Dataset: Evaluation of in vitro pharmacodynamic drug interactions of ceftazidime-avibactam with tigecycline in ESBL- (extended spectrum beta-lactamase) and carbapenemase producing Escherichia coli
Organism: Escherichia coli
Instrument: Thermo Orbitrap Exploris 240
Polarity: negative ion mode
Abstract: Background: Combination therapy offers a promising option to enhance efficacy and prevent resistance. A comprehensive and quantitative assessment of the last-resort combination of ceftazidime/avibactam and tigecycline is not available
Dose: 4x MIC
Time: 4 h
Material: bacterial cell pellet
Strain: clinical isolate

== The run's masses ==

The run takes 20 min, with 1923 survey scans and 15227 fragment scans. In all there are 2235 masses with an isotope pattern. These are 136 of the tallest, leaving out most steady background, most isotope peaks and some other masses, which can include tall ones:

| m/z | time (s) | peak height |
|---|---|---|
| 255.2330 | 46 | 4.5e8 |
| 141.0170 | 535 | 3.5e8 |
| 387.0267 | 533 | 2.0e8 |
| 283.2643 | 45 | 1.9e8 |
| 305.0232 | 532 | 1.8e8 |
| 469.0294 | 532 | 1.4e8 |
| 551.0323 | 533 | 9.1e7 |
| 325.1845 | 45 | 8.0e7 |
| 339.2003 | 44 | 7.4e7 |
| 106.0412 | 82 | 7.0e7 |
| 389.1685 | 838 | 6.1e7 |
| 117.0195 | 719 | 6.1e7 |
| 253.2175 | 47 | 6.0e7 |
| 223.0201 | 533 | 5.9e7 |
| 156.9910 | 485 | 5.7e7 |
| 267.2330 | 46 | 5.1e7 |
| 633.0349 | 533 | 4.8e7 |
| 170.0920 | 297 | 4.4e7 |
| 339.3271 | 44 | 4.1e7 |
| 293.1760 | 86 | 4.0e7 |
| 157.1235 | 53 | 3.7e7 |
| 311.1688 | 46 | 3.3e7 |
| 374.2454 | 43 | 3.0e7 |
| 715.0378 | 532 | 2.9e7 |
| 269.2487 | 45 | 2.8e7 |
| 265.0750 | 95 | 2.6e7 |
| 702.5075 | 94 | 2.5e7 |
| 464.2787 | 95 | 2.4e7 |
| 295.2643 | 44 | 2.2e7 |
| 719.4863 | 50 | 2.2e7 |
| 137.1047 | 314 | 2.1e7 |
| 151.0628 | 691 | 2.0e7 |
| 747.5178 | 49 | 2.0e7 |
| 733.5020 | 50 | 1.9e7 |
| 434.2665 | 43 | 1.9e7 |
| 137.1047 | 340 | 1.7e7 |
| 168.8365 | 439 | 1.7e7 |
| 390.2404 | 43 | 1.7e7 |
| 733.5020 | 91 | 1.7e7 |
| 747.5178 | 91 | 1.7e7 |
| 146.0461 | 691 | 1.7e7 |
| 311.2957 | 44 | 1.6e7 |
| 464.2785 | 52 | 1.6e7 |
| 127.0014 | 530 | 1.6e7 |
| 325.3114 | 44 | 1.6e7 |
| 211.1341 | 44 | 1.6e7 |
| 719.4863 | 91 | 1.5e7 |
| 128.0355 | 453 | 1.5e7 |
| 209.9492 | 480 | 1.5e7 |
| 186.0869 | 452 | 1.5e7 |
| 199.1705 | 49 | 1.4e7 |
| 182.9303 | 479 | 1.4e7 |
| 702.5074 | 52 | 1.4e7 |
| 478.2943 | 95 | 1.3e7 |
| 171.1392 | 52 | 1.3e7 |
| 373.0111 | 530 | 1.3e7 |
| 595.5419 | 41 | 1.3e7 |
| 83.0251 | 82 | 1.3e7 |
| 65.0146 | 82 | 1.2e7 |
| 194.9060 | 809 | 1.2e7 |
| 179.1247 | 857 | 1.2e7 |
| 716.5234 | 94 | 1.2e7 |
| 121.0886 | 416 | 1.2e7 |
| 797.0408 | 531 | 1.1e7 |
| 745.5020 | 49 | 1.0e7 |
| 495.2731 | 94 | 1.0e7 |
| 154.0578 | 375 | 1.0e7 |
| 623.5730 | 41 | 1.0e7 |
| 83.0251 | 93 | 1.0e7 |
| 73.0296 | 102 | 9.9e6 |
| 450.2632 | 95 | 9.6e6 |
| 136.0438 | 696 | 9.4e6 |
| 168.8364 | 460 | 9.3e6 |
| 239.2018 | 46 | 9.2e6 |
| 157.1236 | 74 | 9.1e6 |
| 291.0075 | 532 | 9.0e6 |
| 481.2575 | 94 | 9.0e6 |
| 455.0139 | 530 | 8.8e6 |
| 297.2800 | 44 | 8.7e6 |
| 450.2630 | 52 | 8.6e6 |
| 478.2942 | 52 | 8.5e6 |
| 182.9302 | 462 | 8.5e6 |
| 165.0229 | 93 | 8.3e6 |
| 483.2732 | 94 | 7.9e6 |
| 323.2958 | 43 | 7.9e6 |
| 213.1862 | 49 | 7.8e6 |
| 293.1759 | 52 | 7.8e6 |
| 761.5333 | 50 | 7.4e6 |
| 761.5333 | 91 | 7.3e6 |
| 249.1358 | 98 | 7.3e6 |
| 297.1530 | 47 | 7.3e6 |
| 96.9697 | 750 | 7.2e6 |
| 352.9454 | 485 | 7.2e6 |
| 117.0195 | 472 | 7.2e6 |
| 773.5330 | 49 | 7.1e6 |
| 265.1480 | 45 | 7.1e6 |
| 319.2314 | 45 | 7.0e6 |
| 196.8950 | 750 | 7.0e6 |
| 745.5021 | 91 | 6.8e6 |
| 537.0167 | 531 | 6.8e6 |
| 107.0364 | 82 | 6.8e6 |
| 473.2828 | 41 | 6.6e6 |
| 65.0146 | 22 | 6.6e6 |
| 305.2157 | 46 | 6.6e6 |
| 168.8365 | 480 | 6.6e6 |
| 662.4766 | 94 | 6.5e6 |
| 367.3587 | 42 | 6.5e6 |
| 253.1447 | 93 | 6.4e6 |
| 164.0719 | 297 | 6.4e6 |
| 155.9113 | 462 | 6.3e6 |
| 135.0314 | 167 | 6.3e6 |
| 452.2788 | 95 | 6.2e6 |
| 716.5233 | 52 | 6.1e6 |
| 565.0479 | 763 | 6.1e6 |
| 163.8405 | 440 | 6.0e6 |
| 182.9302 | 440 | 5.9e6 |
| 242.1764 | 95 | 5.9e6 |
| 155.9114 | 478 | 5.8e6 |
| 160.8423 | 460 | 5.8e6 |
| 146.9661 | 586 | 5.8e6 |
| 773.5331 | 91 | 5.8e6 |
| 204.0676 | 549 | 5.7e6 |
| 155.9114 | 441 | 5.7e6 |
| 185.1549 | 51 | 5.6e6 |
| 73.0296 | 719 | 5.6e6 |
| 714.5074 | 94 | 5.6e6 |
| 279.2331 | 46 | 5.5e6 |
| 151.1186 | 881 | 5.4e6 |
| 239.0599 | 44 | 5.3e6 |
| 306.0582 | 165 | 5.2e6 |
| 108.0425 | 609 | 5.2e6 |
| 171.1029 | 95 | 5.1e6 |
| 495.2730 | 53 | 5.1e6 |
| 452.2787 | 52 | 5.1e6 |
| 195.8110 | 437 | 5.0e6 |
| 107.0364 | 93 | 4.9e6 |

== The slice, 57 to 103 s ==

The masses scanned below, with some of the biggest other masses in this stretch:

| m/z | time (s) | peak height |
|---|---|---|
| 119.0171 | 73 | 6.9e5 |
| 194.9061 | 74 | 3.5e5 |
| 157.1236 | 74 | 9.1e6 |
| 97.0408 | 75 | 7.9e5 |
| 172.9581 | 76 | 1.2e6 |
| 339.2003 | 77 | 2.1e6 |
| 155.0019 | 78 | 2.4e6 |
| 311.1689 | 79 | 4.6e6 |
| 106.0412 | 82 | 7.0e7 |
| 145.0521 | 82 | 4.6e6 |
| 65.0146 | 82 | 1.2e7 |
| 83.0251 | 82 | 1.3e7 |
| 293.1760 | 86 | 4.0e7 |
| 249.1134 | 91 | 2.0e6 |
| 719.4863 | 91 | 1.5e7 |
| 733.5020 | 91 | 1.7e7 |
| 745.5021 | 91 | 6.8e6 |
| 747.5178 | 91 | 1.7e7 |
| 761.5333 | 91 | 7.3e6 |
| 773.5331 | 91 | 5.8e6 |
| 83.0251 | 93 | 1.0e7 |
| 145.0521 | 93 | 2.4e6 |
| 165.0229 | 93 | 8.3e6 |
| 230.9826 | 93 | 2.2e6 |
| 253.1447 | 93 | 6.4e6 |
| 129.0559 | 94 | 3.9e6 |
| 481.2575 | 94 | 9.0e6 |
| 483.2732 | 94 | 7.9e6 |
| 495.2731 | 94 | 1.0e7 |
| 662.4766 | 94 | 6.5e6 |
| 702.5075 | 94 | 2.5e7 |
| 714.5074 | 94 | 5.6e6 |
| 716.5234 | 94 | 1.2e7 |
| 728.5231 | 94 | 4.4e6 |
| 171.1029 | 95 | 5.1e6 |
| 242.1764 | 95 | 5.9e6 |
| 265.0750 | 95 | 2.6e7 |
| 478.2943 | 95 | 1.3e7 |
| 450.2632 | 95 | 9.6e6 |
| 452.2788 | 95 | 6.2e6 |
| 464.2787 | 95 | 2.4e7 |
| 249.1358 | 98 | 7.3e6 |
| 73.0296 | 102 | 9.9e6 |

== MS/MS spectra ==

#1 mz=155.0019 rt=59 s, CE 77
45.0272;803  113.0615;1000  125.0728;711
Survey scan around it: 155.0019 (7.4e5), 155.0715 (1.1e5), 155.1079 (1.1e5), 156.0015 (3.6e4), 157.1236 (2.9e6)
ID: Ion formula probably C3H7O5S-. This scan alone may not settle the call.

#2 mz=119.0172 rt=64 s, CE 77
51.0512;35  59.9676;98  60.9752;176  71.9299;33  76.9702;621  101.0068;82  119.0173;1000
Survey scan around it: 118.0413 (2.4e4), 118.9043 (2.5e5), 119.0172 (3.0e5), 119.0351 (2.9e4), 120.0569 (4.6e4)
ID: Ion formula probably C4H7O2S-. Estimated probability 0.51. Likely class: Sulfonyls. The spectrum may be mixed.
Peaks:
119.0173 C4H7O2S- (precursor)
101.0068 C4H5OS-
76.9702 CHO2S-
60.9752 CHOS-

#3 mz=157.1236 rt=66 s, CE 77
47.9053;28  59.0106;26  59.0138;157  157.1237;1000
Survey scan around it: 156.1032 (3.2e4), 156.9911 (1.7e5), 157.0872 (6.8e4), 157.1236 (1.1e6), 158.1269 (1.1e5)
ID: Ion formula C9H17O2-; adduct and structure open. This scan alone may not settle the call. Estimated probability 0.97.
Peaks:
157.1237 C9H17O2- (precursor)
59.0138 C2H3O2-
Possible structures for C9H18O2 [M-H]- (probability):
Heptyl acetate, CCCCCCCOC(C)=O (0.29)
something else (0.71)

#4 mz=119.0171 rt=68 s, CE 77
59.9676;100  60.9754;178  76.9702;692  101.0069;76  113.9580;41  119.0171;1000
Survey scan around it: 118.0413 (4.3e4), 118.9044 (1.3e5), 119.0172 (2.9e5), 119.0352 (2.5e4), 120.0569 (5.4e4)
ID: Ion formula probably C4H7O2S-. Estimated probability 0.51. Likely class: Sulfonyls.
Peaks:
119.0171 C4H7O2S- (precursor)
101.0069 C4H5OS-
76.9702 CHO2S-
60.9754 CHOS-

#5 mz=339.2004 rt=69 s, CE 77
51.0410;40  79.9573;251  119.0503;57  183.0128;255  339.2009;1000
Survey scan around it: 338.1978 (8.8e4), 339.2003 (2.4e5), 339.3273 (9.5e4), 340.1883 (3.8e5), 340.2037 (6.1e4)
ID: Likely calcium adduct ion: CaC13H35N2O3S-. Estimated probability 0.50.

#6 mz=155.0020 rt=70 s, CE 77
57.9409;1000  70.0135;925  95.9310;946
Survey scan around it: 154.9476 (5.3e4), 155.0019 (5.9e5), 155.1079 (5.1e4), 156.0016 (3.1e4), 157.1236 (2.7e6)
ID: Ion formula probably C3H7O5S-. This scan alone may not settle the call.

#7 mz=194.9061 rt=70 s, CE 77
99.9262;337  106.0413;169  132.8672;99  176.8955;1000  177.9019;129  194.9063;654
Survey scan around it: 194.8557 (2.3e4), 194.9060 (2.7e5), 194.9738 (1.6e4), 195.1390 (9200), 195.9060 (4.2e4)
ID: Reads as inorganic or metal-containing ion. Estimated probability 0.80.

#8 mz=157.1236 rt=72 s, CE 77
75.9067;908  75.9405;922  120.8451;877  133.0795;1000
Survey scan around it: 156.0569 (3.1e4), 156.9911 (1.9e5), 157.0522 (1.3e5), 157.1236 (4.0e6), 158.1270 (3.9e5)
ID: Ion formula C9H17O2-; adduct and structure open. Much of the strong signal is not assigned to this ion.

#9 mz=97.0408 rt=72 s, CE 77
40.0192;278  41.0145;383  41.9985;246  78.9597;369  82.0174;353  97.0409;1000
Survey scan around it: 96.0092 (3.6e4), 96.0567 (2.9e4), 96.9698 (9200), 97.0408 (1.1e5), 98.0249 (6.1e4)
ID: C4H5N2O-; most likely C4H6N2O as [M-H]-. No structure assigned. Estimated probability 0.71.
Peaks:
97.0409 C4H5N2O- (precursor)
82.0174 C3H2N2O-•
41.9985 CNO-
40.0192 C2H2N-
Possible structures for C4H6N2O [M-H]- (probability):
2-methyl-1H-pyrazol-3-one, Cn1[nH]ccc1=O (0.10)
1-methylimidazol-4-ol, Cn1cnc(O)c1 (0.06)
3-methyl-1H-imidazol-2-one, Cn1cc[nH]c1=O (0.05)
something else (0.79)

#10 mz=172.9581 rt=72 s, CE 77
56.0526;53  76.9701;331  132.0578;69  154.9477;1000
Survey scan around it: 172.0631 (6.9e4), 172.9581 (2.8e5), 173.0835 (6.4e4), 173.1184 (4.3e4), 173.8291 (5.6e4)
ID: Ion formula probably C2H5O5S2-. This scan alone may not settle the call. Estimated probability 0.75.
Peaks:
154.9477 C2H3O4S2-
76.9701 CHO2S-

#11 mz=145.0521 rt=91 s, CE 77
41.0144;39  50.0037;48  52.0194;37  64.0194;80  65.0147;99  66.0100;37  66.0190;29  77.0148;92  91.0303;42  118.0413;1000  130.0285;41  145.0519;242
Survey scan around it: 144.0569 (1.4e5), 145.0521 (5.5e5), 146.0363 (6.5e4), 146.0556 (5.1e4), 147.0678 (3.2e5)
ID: C7H5N4-; most likely C7H6N4 as [M-H]-. No structure assigned. This scan alone may not settle the call. Estimated probability 0.92.
Peaks:
145.0519 C7H5N4- (precursor)
118.0413 C6H4N3-
91.0303 C5H3N2-
77.0148 C4HN2-
65.0147 C3HN2-
64.0194 C4H2N-
50.0037 C3N-
Possible structures for C7H6N4 [M-H]- (probability):
2-[2-(cyanomethyl)-1H-imidazol-5-yl]acetonitrile, N#CCc1cnc(CC#N)[nH]1 (0.10)
something else (0.90)

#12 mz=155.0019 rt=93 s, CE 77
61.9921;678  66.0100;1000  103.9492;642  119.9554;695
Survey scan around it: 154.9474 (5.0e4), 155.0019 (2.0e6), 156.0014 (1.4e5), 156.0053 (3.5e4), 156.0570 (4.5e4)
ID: Ion formula probably C3H7O5S-. This scan alone may not settle the call.

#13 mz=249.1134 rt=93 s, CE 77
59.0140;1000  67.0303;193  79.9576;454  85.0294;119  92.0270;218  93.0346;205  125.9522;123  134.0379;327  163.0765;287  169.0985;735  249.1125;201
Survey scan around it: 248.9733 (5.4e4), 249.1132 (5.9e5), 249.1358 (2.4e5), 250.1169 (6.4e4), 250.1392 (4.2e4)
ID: C14H17O4-; most likely C14H18O4 as [M-H]-. No structure assigned. Estimated probability 0.72.
Peaks:
249.1125 C14H17O4- (precursor)
163.0765 C10H11O2-
134.0379 C8H6O2-•
93.0346 C6H5O-
92.0270 C6H4O-•
85.0294 C4H5O2-
59.0140 C2H3O2-

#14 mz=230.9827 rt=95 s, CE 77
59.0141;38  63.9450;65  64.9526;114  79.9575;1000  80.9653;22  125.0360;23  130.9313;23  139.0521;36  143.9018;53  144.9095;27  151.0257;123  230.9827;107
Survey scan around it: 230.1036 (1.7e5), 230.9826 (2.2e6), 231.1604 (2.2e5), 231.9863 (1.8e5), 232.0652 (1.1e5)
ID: C5H11O4S3-; most likely C5H12O4S3 as [M-H]-. No structure assigned. Estimated probability 1.00.
Peaks:
230.9827 C5H11O4S3- (precursor)
151.0257 C5H11OS2-
64.9526 HS2-

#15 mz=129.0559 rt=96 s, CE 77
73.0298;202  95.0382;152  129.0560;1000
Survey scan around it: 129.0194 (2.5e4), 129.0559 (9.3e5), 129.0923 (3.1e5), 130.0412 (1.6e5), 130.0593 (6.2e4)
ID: Ion formula C6H9O3-; adduct and structure open. This scan alone may not settle the call. Estimated probability 0.98.
Peaks:
129.0560 C6H9O3- (precursor)
73.0298 C3H5O2-
Possible structures for C6H10O3 [M-H]- (probability):
Propionic anhydride, CCC(=O)OC(=O)CC (0.15)
3-oxopropyl propanoate, CCC(=O)OCCC=O (0.03)
something else (0.82)

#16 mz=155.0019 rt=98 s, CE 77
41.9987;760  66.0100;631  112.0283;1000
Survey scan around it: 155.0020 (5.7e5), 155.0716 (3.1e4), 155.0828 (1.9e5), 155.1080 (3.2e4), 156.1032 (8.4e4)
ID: Ion formula probably C3H7O5S-. This scan alone may not settle the call. Much of the strong signal is not assigned to this ion.

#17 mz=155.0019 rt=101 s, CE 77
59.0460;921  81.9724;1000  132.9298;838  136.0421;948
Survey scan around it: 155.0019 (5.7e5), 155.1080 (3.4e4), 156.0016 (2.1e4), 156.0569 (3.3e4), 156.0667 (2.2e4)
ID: Ion formula probably C3H7O5S-.

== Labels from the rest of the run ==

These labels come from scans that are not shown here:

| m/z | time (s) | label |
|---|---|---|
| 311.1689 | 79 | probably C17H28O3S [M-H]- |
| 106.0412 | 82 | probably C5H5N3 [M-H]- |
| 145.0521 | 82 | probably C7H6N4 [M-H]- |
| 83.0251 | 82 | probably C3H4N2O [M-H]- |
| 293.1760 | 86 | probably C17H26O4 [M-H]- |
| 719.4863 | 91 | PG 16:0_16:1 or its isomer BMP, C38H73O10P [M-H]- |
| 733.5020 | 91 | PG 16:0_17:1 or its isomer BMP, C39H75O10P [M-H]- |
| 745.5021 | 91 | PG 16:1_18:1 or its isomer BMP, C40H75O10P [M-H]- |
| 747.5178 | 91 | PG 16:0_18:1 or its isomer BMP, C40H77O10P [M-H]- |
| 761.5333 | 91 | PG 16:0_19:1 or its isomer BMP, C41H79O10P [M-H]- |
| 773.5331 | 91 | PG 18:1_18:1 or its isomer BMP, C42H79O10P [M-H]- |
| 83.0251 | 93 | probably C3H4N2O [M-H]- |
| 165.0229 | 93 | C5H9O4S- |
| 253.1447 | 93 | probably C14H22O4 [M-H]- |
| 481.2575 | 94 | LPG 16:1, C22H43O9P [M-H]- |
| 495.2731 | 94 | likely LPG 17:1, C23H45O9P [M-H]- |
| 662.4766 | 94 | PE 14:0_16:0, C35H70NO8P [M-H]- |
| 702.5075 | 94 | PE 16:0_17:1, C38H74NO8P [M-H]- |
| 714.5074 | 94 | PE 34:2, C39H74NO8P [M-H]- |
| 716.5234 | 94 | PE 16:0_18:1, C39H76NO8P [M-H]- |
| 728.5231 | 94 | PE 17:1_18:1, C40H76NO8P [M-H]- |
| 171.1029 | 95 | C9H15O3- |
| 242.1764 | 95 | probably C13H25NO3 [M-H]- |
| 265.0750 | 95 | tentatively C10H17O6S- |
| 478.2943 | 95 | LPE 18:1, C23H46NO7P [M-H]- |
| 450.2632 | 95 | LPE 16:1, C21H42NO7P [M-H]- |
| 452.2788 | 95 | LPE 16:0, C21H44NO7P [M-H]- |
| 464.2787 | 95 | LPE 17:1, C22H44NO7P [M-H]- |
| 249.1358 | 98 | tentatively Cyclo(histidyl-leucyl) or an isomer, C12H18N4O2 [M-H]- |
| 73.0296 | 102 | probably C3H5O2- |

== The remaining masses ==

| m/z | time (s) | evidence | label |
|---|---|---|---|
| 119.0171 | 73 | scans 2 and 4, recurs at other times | tentatively C4H7O2S- (the spectrum may be mixed) (perhaps background, or a peak's tail) |
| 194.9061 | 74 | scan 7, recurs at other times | probably an inorganic or metal-containing ion (perhaps background, or a peak's tail) |
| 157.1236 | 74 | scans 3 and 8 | probably C9H17O2- |
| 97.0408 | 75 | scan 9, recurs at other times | probably C4H6N2O [M-H]- (perhaps background, or a peak's tail) |
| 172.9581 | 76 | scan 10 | tentatively C2H5O5S2- |
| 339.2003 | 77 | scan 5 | probably a calcium adduct ion |
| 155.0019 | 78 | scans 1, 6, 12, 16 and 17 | tentatively C3H7O5S- |
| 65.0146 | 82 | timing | probably [M-H-H2O]- of the molecule that gives 83.0251 (C3H4N2O) |
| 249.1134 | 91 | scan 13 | probably C14H18O4 [M-H]- |
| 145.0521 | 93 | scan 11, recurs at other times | probably C7H6N4 [M-H]- (perhaps background, or a peak's tail) |
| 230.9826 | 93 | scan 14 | probably C5H12O4S3 [M-H]- |
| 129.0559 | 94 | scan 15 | probably C6H9O3- |
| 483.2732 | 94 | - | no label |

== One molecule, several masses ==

- At 82 s, 2 masses probably come from one molecule, C3H4N2O: 83.0251 [M-H]- and 65.0146 [M-H-H2O]-.